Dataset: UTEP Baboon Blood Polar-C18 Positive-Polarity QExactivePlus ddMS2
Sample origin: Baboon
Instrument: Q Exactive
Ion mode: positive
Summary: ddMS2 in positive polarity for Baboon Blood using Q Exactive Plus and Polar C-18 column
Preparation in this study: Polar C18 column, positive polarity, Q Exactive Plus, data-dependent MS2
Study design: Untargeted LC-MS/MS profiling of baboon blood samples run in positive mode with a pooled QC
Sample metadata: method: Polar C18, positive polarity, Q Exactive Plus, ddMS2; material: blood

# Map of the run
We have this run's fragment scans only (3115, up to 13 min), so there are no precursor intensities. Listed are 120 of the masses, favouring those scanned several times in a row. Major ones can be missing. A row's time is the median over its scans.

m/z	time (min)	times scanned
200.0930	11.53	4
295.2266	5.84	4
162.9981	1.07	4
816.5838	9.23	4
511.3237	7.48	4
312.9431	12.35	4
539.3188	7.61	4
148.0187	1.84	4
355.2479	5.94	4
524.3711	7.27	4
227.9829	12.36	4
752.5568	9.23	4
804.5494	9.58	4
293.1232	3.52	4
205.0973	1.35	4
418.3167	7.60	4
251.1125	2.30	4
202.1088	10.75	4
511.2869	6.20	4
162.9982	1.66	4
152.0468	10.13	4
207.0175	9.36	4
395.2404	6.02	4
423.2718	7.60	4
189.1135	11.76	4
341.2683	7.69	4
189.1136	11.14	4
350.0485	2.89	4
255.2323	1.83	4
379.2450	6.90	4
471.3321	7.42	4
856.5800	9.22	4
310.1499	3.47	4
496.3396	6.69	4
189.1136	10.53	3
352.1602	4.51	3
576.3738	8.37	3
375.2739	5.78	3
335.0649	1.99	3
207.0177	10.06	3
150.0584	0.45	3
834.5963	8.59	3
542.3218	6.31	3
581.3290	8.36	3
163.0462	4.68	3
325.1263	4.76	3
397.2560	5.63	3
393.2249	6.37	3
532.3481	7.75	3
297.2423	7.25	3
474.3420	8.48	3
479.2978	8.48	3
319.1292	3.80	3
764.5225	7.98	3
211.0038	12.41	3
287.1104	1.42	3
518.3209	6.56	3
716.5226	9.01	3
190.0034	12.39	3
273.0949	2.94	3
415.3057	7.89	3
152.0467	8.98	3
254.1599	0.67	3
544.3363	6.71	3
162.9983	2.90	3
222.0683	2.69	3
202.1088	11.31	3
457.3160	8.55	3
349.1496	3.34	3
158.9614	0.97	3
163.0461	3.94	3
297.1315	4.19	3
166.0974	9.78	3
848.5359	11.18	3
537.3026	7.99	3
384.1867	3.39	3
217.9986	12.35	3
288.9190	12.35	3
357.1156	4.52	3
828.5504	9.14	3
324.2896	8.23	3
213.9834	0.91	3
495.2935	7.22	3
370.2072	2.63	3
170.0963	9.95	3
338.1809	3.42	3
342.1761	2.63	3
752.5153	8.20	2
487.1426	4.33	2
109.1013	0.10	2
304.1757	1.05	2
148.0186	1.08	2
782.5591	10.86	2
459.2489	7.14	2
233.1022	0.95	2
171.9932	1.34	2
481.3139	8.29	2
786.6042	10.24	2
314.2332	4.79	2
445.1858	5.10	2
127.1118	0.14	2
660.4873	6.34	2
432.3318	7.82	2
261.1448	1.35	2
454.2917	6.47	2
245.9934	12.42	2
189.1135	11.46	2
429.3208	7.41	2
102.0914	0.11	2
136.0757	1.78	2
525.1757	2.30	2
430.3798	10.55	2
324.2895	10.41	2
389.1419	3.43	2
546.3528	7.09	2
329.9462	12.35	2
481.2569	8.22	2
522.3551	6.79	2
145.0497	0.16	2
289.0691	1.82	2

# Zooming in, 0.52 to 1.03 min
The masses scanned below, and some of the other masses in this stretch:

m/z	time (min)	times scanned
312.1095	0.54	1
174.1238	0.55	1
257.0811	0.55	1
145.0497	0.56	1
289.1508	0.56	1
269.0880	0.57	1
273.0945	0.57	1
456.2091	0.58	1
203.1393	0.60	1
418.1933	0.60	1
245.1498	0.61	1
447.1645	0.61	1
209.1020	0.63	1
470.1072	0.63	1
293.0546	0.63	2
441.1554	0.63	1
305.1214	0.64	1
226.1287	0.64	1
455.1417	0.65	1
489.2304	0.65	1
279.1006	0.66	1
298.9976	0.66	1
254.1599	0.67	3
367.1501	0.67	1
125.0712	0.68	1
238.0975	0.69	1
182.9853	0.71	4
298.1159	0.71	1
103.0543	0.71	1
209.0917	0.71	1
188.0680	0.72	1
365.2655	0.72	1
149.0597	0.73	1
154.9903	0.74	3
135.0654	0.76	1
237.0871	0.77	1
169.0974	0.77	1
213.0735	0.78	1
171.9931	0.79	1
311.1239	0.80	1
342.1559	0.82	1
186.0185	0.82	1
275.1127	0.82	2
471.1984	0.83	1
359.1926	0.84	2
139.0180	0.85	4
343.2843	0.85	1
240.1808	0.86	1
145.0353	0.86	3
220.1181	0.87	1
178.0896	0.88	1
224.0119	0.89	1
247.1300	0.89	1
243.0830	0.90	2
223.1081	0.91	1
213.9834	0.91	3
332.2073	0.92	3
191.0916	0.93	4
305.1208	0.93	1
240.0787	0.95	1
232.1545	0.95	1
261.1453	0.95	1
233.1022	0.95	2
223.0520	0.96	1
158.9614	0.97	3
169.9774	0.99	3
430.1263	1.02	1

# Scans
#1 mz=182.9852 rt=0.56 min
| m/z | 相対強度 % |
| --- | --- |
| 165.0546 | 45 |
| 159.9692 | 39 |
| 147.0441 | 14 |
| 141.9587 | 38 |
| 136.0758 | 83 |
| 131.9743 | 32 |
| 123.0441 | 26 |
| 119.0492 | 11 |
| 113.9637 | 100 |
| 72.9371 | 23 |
Reads as iron adduct ion (FeC5H7N2O2+). Confidence 0.77.

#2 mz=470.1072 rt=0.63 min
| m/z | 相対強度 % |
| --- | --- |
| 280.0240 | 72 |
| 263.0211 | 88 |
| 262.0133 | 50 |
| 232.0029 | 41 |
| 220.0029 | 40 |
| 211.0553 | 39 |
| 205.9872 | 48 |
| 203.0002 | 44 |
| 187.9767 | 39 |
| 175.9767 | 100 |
Ranked ion formulas (unconfirmed): C15H24N3O12S+, score 0.50.

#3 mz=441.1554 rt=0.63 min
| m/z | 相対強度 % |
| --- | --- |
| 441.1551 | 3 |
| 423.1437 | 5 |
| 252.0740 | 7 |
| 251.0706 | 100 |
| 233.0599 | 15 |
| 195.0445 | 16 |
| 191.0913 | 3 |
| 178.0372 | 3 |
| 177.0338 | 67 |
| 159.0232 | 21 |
Ranked ion formulas (unconfirmed): C21H27N2NaO5P+, score 0.53. The first would be C21H27N2O5P as [M+Na]+. Under C21H27N2NaO5P+: assigned product ions: 423.1437 C21H25N2NaO4P+, 233.0599 C16H9O2+, 195.0445 C13H7O2+.

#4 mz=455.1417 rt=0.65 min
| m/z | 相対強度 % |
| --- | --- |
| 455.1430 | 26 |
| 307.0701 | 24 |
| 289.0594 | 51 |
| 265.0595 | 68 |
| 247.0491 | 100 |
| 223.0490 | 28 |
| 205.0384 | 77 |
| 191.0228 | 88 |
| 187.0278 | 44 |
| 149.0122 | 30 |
Ranked ion formulas (unconfirmed): C19H27N4O5S2+, score 0.21.

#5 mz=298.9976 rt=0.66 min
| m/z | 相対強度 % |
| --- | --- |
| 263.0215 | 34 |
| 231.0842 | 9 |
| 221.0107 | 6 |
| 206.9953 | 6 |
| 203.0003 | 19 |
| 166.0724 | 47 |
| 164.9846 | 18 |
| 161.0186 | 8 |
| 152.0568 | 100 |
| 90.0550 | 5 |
Precursor loses HCl to 263.0215.

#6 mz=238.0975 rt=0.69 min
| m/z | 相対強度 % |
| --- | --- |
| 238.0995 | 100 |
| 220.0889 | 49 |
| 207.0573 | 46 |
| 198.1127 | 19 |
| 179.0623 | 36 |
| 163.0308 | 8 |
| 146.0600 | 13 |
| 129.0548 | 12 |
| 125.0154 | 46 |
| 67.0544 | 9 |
By mass alone: 67.0544 C5H7+.

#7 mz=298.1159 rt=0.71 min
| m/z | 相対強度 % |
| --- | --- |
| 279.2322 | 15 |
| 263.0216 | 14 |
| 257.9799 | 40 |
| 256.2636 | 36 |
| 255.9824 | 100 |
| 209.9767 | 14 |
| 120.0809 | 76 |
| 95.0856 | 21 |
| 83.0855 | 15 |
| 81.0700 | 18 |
By mass alone: 120.0809 C8H10N+, 95.0856 C7H11+, 83.0855 C6H11+, 81.0700 C6H9+. Possible markers: 120.0809 (phenylalanine immonium).

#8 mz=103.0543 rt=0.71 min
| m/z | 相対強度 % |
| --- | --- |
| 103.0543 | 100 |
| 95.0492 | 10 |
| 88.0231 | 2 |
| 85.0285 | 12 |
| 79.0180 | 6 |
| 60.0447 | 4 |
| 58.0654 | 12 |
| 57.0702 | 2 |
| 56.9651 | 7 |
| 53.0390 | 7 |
Composition C8H7+; not identified further. Possibly formed in the source.

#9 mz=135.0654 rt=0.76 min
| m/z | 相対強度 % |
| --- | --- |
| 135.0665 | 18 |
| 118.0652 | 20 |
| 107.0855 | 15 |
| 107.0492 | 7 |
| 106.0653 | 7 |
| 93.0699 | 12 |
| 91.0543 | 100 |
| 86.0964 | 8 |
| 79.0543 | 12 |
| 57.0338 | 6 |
By mass alone: 57.0338 C3H5O+.

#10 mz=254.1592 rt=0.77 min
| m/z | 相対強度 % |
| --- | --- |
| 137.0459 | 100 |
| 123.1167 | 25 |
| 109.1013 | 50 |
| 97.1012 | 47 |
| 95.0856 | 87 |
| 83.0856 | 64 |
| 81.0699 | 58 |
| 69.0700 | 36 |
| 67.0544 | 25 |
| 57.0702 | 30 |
By mass alone: 109.1013 C8H13+, 97.1012 C7H13+, 95.0856 C7H11+, 83.0856 C6H11+, 81.0699 C6H9+, 69.0700 C5H9+, 67.0544 C5H7+, 57.0702 C4H9+.

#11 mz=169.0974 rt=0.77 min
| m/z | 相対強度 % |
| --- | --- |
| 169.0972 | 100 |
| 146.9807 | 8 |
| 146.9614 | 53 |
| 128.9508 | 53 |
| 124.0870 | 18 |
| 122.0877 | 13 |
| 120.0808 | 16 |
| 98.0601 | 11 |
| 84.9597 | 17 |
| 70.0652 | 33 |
Composition C8H13N2O2+; not identified further. Another ion of the same compound would help confirm this.

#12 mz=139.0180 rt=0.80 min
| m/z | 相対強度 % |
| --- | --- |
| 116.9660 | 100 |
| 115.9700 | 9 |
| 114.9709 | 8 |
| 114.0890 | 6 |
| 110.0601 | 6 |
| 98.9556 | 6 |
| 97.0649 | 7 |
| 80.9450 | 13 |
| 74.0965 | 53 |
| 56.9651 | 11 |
Unassigned.

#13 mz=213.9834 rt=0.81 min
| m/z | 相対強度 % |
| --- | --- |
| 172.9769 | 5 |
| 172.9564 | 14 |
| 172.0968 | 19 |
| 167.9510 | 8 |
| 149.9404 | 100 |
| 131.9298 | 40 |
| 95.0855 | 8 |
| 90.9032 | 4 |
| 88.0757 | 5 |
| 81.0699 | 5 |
No annotation.

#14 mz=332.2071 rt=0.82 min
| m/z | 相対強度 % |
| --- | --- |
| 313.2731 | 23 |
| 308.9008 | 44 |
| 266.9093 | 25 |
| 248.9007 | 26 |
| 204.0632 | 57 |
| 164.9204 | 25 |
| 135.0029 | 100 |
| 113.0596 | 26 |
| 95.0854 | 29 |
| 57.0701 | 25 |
By mass alone: 113.0596 C6H9O2+, 95.0854 C7H11+, 57.0701 C4H9+.

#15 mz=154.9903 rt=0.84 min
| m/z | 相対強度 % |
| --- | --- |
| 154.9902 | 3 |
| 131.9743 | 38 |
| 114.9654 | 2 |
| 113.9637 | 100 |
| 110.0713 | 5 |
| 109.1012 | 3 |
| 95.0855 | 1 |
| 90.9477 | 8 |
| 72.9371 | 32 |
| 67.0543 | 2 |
Likely inorganic or metal-containing ion. Confidence 0.80.

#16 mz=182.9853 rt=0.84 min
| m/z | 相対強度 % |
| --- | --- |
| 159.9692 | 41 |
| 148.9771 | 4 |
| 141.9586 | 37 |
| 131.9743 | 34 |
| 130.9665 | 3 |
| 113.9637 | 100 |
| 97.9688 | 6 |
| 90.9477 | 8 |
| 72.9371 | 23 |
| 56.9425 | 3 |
Likely inorganic or metal-containing ion. Confidence 0.80.

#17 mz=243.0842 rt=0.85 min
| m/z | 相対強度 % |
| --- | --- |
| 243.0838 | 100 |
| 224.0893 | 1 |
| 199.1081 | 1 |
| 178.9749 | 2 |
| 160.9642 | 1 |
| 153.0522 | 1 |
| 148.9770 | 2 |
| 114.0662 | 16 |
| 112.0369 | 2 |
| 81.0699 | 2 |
By mass alone: 114.0662 C4H8N3O+, 81.0699 C6H9+.

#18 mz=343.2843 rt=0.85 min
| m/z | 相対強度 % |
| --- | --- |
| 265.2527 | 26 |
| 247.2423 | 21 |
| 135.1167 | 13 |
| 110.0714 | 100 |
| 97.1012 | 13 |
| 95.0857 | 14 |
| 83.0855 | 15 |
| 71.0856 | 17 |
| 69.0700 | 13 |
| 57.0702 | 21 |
Composition C20H39O4+; not identified further. Confidence 1.00.
Assigned peaks:
- 265.2527 C18H33O+ (C2H6O3 lost)
- 247.2423 C18H31+
- 135.1167 C10H15+
- 97.1012 C7H13+
- 95.0857 C7H11+
- 83.0855 C6H11+
- 71.0856 C5H11+
- 69.0700 C5H9+
- 57.0702 C4H9+

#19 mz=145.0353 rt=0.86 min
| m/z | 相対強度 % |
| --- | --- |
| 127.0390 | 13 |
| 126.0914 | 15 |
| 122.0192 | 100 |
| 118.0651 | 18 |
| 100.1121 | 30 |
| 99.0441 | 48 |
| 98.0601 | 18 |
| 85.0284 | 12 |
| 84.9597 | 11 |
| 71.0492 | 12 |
By mass alone: 99.0441 C5H7O2+, 85.0284 C4H5O2+, 71.0492 C4H7O+.

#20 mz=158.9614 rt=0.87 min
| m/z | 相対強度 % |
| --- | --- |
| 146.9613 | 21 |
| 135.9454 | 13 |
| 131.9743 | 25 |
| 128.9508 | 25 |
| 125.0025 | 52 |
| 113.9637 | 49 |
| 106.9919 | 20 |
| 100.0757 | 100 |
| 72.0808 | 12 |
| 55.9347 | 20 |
Likely salt cluster ion. Confidence 0.80.

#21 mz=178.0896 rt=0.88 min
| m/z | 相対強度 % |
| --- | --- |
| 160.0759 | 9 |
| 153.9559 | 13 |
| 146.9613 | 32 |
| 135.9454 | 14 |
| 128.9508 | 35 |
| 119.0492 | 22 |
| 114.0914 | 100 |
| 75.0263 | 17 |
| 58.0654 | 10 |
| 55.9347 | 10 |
Ion C7H16NO2S+, likely [M+H]+ of C7H15NO2S; structure open. Confidence 0.80.
Assigned peaks:
- 114.0914 C6H12NO+ (CH4OS lost)
- 75.0263 C3H7S+
- 58.0654 C3H8N+

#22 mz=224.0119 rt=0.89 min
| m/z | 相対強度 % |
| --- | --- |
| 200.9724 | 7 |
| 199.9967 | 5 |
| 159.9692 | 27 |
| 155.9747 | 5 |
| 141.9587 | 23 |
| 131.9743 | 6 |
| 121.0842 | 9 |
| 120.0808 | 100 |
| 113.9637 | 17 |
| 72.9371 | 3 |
Reads as iron adduct ion (FeC7H10N3O2+). Confidence 0.92.

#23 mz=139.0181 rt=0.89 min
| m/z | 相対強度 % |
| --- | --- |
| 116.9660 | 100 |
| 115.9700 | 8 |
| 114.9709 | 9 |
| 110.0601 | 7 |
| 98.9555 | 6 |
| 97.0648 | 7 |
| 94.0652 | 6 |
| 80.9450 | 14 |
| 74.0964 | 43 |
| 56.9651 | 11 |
No annotation.

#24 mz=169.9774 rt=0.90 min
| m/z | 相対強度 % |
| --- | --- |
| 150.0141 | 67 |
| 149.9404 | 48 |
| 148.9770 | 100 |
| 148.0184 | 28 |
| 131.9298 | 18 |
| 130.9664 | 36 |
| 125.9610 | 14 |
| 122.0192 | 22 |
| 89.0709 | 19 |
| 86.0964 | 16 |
Likely inorganic or metal-containing ion. This scan alone may not settle the call. Confidence 0.78.

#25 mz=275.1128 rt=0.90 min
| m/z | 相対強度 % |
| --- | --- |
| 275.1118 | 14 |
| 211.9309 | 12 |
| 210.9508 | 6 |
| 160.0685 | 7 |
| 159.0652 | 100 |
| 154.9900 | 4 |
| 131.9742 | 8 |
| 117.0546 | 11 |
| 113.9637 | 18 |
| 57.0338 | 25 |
Ranked ion formulas (unconfirmed): C12H19O7+, score 0.36. By mass alone: 159.0652 C7H11O4+, 117.0546 C5H9O3+, 57.0338 C3H5O+.

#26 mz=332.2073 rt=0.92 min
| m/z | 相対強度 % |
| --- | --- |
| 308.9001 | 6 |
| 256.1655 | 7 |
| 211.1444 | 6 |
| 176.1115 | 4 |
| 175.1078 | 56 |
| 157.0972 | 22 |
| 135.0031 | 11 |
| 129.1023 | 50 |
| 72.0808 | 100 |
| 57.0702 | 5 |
By mass alone: 157.0972 C7H13N2O2+, 129.1023 C6H13N2O+, 72.0808 C4H10N+.

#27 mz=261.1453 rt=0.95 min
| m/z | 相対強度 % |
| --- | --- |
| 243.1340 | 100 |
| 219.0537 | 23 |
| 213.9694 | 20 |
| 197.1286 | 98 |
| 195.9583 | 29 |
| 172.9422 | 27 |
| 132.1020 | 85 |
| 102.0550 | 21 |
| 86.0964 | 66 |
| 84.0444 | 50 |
[M+H]+ of C11H20N2O5; a weak lead is Glu-Leu, CC(C)CC(NC(=O)C(N)CCC(=O)O)C(=O)O or something close to it. Confidence 0.52.
Assigned peaks:
- 243.1340 C11H19N2O4+ (H2O lost)
- 197.1286 C10H17N2O2+ (CH2O2 + H2O lost)
- 132.1020 C6H14NO2+
- 102.0550 C4H8NO2+
- 86.0964 C5H12N+
- 84.0444 C4H6NO+

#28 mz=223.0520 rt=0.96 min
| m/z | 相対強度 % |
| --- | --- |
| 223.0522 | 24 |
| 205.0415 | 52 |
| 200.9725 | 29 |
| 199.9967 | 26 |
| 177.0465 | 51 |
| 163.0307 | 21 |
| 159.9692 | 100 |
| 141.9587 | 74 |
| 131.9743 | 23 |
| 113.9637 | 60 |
Composition C12H12ClO2+; not identified further. Another ion of the same compound would help confirm this. Much of the strong signal is not assigned to this ion.

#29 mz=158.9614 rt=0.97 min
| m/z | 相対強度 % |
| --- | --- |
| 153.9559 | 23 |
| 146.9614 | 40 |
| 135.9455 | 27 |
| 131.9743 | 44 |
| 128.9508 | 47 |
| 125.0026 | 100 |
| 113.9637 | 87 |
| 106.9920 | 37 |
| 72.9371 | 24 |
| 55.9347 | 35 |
Likely salt cluster ion. Confidence 0.80.

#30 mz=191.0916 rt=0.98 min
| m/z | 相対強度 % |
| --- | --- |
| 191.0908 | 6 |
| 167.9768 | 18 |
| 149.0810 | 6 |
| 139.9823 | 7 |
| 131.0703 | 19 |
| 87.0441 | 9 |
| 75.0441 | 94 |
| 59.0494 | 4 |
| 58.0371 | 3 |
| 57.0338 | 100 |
Ion C8H15O5+, likely [M+H]+ of C8H14O5; structure open. Confidence 0.78.
Assigned peaks:
- 191.0908 C8H15O5+ precursor
- 149.0810 C6H13O4+ (C2H2O lost)
- 131.0703 C6H11O3+ (C2H4O2 lost)
- 87.0441 C4H7O2+
- 75.0441 C3H7O2+
- 59.0494 C3H7O+
- 57.0338 C3H5O+

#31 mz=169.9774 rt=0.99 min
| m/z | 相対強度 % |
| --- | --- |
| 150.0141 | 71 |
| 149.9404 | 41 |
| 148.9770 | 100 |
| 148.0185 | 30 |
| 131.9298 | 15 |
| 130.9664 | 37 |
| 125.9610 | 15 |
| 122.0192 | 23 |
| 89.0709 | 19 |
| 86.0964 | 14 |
Reads as iron adduct ion (FeC4H6N2O2+). This scan alone may not settle the call. Confidence 0.86.

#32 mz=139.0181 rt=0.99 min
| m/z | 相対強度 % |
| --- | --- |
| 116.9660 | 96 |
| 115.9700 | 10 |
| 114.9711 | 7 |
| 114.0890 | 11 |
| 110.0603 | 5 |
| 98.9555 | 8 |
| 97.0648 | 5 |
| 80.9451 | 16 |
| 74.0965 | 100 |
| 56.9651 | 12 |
No annotation.

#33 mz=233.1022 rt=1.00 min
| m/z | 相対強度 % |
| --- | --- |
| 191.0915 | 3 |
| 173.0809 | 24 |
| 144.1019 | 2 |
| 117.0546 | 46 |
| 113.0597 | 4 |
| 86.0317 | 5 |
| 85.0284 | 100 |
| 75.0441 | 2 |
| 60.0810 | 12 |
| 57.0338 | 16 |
Ion formula probably C10H17O6+. Confidence 0.69.
Assigned peaks:
- 173.0809 C8H13O4+ (C2H4O2 lost)
- 117.0546 C5H9O3+
- 113.0597 C6H9O2+
- 85.0284 C4H5O2+
- 57.0338 C3H5O+

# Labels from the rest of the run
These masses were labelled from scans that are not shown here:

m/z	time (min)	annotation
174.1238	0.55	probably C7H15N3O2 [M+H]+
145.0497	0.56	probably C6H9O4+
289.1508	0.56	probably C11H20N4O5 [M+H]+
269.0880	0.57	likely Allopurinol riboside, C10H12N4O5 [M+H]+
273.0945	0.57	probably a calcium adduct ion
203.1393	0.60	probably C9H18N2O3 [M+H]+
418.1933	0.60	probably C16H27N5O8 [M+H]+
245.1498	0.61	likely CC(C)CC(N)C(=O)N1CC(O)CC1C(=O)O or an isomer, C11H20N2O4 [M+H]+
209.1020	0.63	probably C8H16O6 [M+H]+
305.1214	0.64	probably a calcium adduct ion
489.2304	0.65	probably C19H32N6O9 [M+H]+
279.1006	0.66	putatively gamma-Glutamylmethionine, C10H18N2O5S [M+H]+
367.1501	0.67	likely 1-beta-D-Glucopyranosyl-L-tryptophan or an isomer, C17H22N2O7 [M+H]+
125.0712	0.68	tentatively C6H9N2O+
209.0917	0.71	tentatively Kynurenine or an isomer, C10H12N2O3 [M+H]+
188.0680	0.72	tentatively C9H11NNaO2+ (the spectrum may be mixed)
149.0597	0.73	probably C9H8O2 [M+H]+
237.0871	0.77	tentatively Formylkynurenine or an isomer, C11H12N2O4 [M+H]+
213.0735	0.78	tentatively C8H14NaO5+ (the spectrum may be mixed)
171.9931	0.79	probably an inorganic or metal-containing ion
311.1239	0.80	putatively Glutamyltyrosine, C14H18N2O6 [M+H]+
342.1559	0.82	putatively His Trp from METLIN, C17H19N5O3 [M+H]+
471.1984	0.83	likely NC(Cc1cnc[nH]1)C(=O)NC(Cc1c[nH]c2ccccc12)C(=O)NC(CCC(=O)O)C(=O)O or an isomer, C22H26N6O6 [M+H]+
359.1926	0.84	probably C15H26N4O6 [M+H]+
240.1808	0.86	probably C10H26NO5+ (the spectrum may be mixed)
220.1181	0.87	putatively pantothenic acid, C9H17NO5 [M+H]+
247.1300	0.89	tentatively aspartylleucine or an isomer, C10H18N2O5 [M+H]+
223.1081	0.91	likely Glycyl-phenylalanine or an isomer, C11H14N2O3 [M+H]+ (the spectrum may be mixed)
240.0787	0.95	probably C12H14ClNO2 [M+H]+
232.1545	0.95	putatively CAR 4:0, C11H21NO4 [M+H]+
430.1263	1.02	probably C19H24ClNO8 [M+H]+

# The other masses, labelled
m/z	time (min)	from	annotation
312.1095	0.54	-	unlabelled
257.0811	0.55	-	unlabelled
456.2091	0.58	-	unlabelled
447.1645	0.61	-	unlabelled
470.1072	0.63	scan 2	unlabelled
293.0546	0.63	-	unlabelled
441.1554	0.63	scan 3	unlabelled
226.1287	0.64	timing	probably [M+NH4]+ of the molecule that gives 209.1020 (C8H16O6)
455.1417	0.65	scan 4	unlabelled
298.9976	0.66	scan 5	unlabelled
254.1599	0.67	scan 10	unlabelled
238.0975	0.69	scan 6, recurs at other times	unlabelled (perhaps background, or a peak's tail)
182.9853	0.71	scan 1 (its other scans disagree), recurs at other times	probably an iron adduct ion (perhaps background, or a peak's tail)
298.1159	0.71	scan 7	unlabelled
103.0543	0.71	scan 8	probably C8H7+
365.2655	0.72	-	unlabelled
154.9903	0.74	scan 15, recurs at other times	probably an inorganic or metal-containing ion (perhaps background, or a peak's tail)
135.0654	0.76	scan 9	unlabelled
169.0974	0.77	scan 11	probably C8H13N2O2+
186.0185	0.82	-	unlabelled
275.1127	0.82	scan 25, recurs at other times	unlabelled (perhaps background, or a peak's tail)
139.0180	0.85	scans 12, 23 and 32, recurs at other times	unlabelled (perhaps background, or a peak's tail)
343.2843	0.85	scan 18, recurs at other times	C20H39O4+ (perhaps background, or a peak's tail)
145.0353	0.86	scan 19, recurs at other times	unlabelled (perhaps background, or a peak's tail)
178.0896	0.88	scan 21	probably C7H15NO2S [M+H]+
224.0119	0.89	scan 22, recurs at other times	probably an iron adduct ion (perhaps background, or a peak's tail)
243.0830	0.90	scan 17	unlabelled
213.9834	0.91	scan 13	unlabelled
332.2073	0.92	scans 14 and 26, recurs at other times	unlabelled (perhaps background, or a peak's tail)
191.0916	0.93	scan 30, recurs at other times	probably C8H14O5 [M+H]+ (perhaps background, or a peak's tail)
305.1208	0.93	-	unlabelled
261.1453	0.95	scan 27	tentatively Glu-Leu or an isomer, C11H20N2O5 [M+H]+
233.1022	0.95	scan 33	tentatively C10H17O6+
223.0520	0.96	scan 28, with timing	probably [M+H-NH3]+ of the molecule that gives 240.0787 (C12H14ClNO2)
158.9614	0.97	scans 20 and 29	probably a salt cluster ion
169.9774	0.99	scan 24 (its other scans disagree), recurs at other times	probably an inorganic or metal-containing ion (perhaps background, or a peak's tail)

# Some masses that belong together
- At 0.63 min, 2 masses probably come from one molecule, C8H16O6: 209.1020 [M+H]+ and 226.1287 [M+NH4]+.
- At 0.95 min, 2 masses probably come from one molecule, C12H14ClNO2: 240.0787 [M+H]+ and 223.0520 [M+H-NH3]+.